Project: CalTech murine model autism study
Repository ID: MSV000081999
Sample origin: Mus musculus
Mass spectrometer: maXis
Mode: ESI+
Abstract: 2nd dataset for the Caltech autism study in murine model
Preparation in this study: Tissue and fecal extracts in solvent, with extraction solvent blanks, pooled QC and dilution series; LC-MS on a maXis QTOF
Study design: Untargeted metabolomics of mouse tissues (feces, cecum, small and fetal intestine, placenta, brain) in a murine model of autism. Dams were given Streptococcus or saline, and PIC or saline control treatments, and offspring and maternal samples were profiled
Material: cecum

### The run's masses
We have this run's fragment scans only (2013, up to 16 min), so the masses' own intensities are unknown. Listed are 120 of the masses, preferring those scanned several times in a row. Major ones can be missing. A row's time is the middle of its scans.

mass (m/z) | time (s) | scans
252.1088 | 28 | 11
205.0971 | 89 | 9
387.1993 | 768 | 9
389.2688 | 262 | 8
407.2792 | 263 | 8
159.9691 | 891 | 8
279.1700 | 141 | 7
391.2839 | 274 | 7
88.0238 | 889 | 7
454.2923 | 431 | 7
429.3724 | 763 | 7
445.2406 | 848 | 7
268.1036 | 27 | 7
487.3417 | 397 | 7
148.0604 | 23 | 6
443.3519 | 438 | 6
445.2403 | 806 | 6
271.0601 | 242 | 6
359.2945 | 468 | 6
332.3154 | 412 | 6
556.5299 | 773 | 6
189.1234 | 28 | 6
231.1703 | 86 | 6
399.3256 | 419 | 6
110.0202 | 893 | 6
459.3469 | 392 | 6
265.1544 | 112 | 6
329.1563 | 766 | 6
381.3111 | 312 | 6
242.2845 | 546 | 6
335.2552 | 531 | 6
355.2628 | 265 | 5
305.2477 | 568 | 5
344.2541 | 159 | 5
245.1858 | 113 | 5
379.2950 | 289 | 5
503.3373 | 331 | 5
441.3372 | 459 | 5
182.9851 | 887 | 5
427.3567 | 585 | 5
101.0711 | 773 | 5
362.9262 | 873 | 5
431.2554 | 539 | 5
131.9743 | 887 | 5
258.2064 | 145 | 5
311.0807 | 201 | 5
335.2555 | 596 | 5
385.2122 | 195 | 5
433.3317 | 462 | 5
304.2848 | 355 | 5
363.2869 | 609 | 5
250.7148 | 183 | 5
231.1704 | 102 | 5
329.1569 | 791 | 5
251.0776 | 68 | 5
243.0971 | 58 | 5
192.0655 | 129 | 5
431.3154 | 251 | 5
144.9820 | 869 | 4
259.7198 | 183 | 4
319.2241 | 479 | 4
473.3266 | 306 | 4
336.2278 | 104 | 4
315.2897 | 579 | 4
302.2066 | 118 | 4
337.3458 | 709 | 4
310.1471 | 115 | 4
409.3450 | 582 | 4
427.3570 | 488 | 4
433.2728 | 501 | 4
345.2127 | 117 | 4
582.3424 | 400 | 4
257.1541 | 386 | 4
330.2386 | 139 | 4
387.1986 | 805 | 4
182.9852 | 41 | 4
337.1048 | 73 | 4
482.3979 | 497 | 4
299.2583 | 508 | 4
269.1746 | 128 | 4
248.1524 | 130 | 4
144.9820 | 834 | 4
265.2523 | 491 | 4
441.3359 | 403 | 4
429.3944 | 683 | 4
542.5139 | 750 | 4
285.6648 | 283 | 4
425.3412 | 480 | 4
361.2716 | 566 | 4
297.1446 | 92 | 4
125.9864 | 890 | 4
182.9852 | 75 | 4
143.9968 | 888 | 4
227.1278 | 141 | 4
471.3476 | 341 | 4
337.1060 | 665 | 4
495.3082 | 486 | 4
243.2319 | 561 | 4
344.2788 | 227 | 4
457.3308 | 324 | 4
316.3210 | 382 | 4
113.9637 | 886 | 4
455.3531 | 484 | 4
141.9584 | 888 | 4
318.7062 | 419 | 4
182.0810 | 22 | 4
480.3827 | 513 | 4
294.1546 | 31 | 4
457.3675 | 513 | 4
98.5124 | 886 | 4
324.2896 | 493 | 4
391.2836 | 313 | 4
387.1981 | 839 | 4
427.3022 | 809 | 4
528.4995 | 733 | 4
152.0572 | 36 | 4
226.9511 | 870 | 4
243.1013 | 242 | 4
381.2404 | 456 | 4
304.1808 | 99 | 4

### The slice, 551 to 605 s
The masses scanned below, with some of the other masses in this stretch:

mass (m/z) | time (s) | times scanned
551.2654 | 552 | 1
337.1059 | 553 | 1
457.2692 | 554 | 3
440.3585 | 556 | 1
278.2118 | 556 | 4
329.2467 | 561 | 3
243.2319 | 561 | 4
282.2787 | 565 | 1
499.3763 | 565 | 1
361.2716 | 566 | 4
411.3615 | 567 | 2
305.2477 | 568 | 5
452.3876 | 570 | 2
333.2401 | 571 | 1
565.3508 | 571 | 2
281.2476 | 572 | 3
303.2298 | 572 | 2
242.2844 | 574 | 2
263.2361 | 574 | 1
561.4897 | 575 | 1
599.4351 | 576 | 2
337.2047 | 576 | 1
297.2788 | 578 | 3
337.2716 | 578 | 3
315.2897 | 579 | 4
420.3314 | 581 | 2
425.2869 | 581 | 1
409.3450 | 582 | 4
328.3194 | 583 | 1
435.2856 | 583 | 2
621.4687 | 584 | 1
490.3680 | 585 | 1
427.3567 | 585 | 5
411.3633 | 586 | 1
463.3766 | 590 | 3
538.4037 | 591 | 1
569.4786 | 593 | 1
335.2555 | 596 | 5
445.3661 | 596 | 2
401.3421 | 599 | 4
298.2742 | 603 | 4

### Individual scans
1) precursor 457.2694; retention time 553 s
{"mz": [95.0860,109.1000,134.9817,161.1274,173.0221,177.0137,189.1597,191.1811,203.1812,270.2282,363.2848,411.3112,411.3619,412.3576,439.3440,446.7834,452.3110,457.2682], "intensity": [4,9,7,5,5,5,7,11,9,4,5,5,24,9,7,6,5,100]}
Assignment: Small ions: 95.0860 C7H11+. Formula: undetermined. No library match.

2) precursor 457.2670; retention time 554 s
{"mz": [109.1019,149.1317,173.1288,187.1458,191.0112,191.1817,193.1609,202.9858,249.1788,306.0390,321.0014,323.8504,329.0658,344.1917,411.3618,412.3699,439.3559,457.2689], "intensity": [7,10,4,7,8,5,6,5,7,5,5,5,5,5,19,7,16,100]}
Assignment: Small ions: 109.1019 C8H13+. Formula: undetermined. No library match.

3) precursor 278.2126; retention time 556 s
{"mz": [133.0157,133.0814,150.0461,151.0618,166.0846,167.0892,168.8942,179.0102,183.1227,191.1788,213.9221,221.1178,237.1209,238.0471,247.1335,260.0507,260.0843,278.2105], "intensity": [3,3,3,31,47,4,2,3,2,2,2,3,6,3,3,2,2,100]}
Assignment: Tentatively 2-Ethylhexyl 4-(dimethylamino)benzoate, CCCCC(CC)COC(=O)c1ccc(N(C)C)cc1 or a related isomer (C17H27NO2, [M+H]+). This scan alone may not settle the call.
Peak formulas, by exact mass: 278.2105 C17H28NO2+ (precursor); 191.1788 C14H23+ loss of C3H5NO2; 166.0846 C9H12NO2+
Chance of each structure for C17H27NO2 [M+H]+: 39% 2-Ethylhexyl 4-(dimethylamino)benzoate, CCCCC(CC)COC(=O)c1ccc(N(C)C)cc1; 11% Terbucarb, CNC(=O)Oc1c(C(C)(C)C)cc(C)cc1C(C)(C)C; 50% none of these

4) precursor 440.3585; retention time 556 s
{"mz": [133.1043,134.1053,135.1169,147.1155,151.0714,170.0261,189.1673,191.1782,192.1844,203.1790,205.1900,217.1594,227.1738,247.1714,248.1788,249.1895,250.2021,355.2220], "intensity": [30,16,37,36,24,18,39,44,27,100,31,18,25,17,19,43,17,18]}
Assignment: Small ions: 135.1169 C10H15+. Formula: undetermined. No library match.

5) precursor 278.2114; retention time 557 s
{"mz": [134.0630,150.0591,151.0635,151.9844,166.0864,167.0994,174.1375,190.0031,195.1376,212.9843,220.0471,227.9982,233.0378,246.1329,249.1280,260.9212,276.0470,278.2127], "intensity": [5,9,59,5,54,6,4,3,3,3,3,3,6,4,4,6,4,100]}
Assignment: Tentatively 2-Ethylhexyl 4-(dimethylamino)benzoate, CCCCC(CC)COC(=O)c1ccc(N(C)C)cc1 or a related isomer (C17H27NO2, [M+H]+). This scan alone may not settle the call.
Peak formulas, by exact mass: 278.2127 C17H28NO2+ (precursor); 195.1376 C12H19O2+ loss of C5H9N; 166.0864 C9H12NO2+
Chance of each structure for C17H27NO2 [M+H]+: 39% 2-Ethylhexyl 4-(dimethylamino)benzoate, CCCCC(CC)COC(=O)c1ccc(N(C)C)cc1; 8% Terbucarb, CNC(=O)Oc1c(C(C)(C)C)cc(C)cc1C(C)(C)C; 53% none of these

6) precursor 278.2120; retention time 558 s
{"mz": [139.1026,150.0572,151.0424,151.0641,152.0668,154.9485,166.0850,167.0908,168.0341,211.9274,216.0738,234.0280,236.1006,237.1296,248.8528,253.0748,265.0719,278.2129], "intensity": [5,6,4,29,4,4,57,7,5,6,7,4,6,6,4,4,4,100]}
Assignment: Tentatively 2-Ethylhexyl 4-(dimethylamino)benzoate, CCCCC(CC)COC(=O)c1ccc(N(C)C)cc1 or a related isomer (C17H27NO2, [M+H]+). This scan alone may not settle the call.
Peak formulas, by exact mass: 278.2129 C17H28NO2+ (precursor); 166.0850 C9H12NO2+
Chance of each structure for C17H27NO2 [M+H]+: 39% 2-Ethylhexyl 4-(dimethylamino)benzoate, CCCCC(CC)COC(=O)c1ccc(N(C)C)cc1; 11% Terbucarb, CNC(=O)Oc1c(C(C)(C)C)cc(C)cc1C(C)(C)C; 50% none of these

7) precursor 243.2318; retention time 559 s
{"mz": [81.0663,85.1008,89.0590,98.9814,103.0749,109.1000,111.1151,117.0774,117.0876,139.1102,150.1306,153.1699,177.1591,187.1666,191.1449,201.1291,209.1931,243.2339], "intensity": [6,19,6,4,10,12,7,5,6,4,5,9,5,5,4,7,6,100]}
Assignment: Likely formula C15H30O2 ([M+H]+, ion C15H31O2+).

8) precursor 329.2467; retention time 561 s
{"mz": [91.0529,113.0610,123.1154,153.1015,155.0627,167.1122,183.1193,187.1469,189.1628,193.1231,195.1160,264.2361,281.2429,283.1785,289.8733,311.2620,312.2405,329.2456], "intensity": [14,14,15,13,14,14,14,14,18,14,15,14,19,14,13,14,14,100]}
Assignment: Ion formula probably C22H33O2+. Some main peaks are unassigned, so the spectrum may be mixed.

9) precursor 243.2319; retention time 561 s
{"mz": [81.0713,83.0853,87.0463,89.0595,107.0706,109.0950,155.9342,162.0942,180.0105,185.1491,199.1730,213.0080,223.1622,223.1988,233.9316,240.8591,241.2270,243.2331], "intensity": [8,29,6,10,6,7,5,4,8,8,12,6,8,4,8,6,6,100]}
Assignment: Likely formula C15H30O2 ([M+H]+, ion C15H31O2+).

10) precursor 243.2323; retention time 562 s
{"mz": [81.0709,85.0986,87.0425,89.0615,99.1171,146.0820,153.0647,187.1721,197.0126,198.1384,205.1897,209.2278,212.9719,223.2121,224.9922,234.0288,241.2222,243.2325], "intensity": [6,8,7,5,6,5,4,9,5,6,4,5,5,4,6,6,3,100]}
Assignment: Ion formula C15H31O2+; adduct and structure open. This scan alone may not settle the call.

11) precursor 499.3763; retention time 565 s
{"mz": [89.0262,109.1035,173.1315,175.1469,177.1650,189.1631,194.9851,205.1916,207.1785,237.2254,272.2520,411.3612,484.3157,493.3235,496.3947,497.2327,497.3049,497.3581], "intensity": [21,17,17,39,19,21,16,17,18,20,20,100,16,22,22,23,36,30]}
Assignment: Ion formula probably C32H51O4+. Some main peaks are unassigned, so the spectrum may be mixed.

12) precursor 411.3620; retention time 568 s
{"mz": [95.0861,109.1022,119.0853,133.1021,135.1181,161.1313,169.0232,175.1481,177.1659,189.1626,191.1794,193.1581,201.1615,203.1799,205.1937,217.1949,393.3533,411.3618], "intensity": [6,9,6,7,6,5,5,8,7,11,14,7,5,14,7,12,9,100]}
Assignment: Ion formula C29H47O+; adduct and structure open.
Peak formulas, by exact mass: 411.3618 C29H47O+ (precursor); 393.3533 C29H45+ loss of H2O; 217.1949 C16H25+; 205.1937 C15H25+; 203.1799 C15H23+; 193.1581 C13H21O+; 191.1794 C14H23+; 189.1626 C14H21+; 175.1481 C13H19+; 161.1313 C12H17+; 133.1021 C10H13+; 119.0853 C9H11+; 109.1022 C8H13+; 95.0861 C7H11+

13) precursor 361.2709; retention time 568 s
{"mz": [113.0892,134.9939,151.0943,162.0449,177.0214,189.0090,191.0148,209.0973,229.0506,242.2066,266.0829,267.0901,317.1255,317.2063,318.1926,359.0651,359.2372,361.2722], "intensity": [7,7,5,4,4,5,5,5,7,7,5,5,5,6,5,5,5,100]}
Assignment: Ion formula probably C23H37O3+. This scan alone may not settle the call.

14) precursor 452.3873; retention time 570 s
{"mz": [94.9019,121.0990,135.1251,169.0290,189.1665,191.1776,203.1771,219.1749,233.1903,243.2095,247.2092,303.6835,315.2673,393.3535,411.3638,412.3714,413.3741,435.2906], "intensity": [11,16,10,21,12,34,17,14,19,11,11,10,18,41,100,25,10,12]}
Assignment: Ion formula probably C31H50NO+.
Peak formulas, by exact mass: 411.3638 C29H47O+ loss of C2H3N; 393.3535 C29H45+ loss of C2H5NO; 315.2673 C22H35O+; 243.2095 C18H27+; 233.1903 C16H25O+; 219.1749 C15H23O+; 191.1776 C14H23+

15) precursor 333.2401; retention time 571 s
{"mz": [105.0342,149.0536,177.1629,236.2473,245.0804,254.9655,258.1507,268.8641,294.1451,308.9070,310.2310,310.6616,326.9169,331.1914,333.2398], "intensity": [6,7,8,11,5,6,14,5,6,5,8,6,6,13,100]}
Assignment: Ion formula probably C19H34NaO3+. This ion alone may not settle the call.

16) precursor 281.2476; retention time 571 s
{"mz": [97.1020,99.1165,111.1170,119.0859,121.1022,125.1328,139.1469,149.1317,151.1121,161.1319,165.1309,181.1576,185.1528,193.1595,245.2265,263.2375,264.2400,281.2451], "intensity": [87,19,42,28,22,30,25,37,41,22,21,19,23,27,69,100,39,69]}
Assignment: Ion formula C18H33O2+; adduct and structure open.
Peak formulas, by exact mass: 281.2451 C18H33O2+ (precursor); 263.2375 C18H31O+ loss of H2O; 245.2265 C18H29+ loss of 2 H2O; 193.1595 C13H21O+ loss of C5H12O; 185.1528 C11H21O2+ loss of C7H12; 181.1576 C12H21O+; 151.1121 C10H15O+; 149.1317 C11H17+; 139.1469 C10H19+; 125.1328 C9H17+; 121.1022 C9H13+; 119.0859 C9H11+; 111.1170 C8H15+; 99.1165 C7H15+; 97.1020 C7H13+

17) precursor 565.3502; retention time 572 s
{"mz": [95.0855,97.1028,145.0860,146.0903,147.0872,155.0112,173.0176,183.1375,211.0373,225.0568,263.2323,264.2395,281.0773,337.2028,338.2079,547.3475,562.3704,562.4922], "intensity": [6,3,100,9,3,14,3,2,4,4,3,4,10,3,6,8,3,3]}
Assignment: Likely formula C28H53O9P ([M+H]+, ion C28H54O9P+).
Peak formulas, by exact mass: 281.0773 C10H18O7P+; 145.0860 C7H13O3+; 95.0855 C7H11+

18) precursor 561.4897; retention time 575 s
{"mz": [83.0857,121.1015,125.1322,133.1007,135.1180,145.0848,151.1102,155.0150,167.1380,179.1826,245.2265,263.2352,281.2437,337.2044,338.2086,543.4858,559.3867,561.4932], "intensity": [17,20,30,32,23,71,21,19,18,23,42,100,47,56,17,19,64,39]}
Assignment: Ion formula C36H65O4+; adduct and structure open. This scan alone may not settle the call.

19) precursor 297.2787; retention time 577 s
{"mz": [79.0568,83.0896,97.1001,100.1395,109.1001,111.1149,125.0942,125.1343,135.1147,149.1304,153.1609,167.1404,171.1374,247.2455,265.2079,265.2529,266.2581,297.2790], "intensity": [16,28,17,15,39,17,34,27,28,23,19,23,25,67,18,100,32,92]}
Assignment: Likely formula C19H36O2 ([M+H]+, ion C19H37O2+). Some main peaks are unassigned, so the spectrum may be mixed.

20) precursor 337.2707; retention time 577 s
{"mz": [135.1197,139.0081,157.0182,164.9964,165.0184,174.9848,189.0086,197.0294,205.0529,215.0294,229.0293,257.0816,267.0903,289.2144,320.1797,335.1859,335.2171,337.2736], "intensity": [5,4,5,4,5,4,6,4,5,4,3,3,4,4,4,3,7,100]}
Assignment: Ion formula C19H38NaO3+; adduct and structure open. This ion alone may not settle the call.

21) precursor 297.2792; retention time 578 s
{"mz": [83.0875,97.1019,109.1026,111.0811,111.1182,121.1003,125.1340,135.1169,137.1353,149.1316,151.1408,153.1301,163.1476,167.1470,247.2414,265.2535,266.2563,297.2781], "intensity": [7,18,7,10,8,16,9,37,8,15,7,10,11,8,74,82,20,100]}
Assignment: Ion formula C19H37O2+; adduct and structure open. Class: Fatty Acyls.
Peak formulas, by exact mass: 297.2781 C19H37O2+ (precursor); 265.2535 C18H33O+ loss of CH4O; 247.2414 C18H31+; 163.1476 C12H19+; 149.1316 C11H17+; 135.1169 C10H15+; 121.1003 C9H13+; 111.0811 C7H11O+; 97.1019 C7H13+

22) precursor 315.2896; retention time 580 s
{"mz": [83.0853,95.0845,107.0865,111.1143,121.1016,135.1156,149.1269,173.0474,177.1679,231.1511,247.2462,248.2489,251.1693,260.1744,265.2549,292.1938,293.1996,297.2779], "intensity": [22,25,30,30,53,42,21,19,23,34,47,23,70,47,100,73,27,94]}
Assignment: Ion formula C19H39O3+; adduct and structure open. Some main peaks are unassigned, so the spectrum may be mixed.

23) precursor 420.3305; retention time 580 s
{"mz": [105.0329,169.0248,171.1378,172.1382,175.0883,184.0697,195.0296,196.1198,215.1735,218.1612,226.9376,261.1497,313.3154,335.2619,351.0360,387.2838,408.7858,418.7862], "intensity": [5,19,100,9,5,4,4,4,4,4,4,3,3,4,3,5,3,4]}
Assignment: Tentatively Triethylene glycol bis(2-ethylhexanoate), CCCCC(CC)C(=O)OCCOCCOCCOC(=O)C(CC)CCCC (C22H42O6, [M+NH4]+). This scan alone may not settle the call.
Peak formulas, by exact mass: 171.1378 C10H19O2+; 105.0329 C7H5O+
Chance of each structure for C22H42O6 [M+NH4]+: 56% Triethylene glycol bis(2-ethylhexanoate), CCCCC(CC)C(=O)OCCOCCOCCOC(=O)C(CC)CCCC; 3% 2-[2-(2-octanoyloxyethoxy)ethoxy]ethyl octanoate, CCCCCCCC(=O)OCCOCCOCCOC(=O)CCCCCCC; 41% none of these

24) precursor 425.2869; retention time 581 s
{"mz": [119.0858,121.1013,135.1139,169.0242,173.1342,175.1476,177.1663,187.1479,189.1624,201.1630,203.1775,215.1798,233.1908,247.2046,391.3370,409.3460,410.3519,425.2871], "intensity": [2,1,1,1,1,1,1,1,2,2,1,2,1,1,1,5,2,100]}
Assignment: Elutes with scan 23, and together they fit one molecule, C22H42O6, as [M+NH4]+ there and [M+Na]+ here. From this scan alone: Small ions: 121.1013 C9H13+, 119.0858 C9H11+. Formula: undetermined. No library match.

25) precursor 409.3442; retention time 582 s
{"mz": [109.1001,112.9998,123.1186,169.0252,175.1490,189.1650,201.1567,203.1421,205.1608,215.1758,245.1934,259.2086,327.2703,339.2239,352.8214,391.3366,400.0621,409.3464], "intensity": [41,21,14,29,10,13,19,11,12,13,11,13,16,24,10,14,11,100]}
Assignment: Ion formula probably C29H45O+. This scan alone may not settle the call.

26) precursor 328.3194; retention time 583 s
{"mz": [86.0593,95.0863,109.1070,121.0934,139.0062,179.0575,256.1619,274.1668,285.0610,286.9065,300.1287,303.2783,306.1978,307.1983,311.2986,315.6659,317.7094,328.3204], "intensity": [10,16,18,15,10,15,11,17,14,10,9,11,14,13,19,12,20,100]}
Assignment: Ion formula C20H42NO2+; adduct and structure open. This scan alone may not settle the call. Some main peaks are unassigned, so the spectrum may be mixed.

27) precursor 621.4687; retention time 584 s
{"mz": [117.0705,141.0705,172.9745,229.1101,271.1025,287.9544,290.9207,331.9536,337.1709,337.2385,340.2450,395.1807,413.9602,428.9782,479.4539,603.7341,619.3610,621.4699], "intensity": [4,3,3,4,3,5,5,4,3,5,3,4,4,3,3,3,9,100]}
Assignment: Ion formula probably C35H66NaO7+. This scan alone may not settle the call.

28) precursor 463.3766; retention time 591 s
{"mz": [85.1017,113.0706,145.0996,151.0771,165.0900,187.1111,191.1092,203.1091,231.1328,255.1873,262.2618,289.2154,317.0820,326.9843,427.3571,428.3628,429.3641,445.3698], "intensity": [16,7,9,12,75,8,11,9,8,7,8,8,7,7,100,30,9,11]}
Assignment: Ion formula C29H51O4+; adduct and structure open.
Peak formulas, by exact mass: 445.3698 C29H49O3+ loss of H2O; 427.3571 C29H47O2+ loss of 2 H2O; 289.2154 C19H29O2+; 187.1111 C13H15O+; 165.0900 C10H13O2+; 145.0996 C11H13+; 85.1017 C6H13+

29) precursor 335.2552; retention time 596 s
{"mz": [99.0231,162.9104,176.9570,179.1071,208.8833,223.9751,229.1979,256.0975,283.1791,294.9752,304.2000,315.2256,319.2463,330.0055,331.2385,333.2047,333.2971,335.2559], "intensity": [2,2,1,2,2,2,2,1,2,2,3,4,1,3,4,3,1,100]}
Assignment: Ion formula probably C19H36NaO3+. This ion alone may not settle the call.

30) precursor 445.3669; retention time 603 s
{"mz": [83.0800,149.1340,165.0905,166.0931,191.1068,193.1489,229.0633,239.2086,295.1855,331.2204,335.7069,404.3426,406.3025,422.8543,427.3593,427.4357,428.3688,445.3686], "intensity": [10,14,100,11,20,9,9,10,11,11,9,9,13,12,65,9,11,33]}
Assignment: Ion formula C29H49O3+; adduct and structure open. Class: Prenol lipids.
Peak formulas, by exact mass: 445.3686 C29H49O3+ (precursor); 427.3593 C29H47O2+ loss of H2O; 191.1068 C12H15O2+; 165.0905 C10H13O2+

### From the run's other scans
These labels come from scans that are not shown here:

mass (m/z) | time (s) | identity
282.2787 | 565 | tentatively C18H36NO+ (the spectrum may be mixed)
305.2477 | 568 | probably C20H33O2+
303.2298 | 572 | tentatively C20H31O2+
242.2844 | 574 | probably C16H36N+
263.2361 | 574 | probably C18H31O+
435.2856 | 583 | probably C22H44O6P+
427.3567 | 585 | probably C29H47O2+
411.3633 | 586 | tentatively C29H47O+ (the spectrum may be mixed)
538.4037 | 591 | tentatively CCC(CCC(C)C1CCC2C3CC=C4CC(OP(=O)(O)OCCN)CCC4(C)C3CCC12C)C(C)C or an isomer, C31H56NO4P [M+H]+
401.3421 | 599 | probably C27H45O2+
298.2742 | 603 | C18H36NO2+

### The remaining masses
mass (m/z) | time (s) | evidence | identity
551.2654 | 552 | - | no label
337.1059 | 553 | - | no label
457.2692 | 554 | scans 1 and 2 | no label
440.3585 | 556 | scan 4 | no label
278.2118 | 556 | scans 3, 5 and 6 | tentatively 2-Ethylhexyl 4-(dimethylamino)benzoate or an isomer, C17H27NO2 [M+H]+
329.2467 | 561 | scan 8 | tentatively C22H33O2+ (the spectrum may be mixed)
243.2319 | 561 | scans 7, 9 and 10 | probably C15H30O2 [M+H]+
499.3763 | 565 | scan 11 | tentatively C32H51O4+ (the spectrum may be mixed)
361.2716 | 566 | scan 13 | tentatively C23H37O3+
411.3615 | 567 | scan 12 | C29H47O+
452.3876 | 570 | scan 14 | tentatively C31H50NO+
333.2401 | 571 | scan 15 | tentatively C19H34NaO3+
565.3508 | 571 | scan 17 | probably C28H53O9P [M+H]+
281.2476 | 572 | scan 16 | C18H33O2+
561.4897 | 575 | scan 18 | probably C36H65O4+
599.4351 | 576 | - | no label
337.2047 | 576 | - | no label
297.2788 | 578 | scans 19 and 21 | probably C19H36O2 [M+H]+ (the spectrum may be mixed)
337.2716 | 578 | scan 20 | probably C19H38NaO3+
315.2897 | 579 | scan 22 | probably C19H39O3+ (the spectrum may be mixed)
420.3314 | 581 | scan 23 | tentatively Triethylene glycol bis(2-ethylhexanoate), C22H42O6 [M+NH4]+, usually a lab contaminant
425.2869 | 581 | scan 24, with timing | probably [M+Na]+ of the molecule that gives 420.3314 (tentatively Triethylene glycol bis(2-ethylhexanoate)), usually a lab contaminant
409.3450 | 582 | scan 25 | tentatively C29H45O+
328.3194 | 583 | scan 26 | probably C20H42NO2+ (the spectrum may be mixed)
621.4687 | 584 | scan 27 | tentatively C35H66NaO7+
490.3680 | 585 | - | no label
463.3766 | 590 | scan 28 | C29H51O4+
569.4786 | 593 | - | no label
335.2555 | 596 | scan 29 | tentatively C19H36NaO3+
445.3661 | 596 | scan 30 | C29H49O3+

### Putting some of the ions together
- At 581 s, 2 masses probably come from one molecule, tentatively Triethylene glycol bis(2-ethylhexanoate) (C22H42O6), usually a lab contaminant: 420.3314 [M+NH4]+ and 425.2869 [M+Na]+.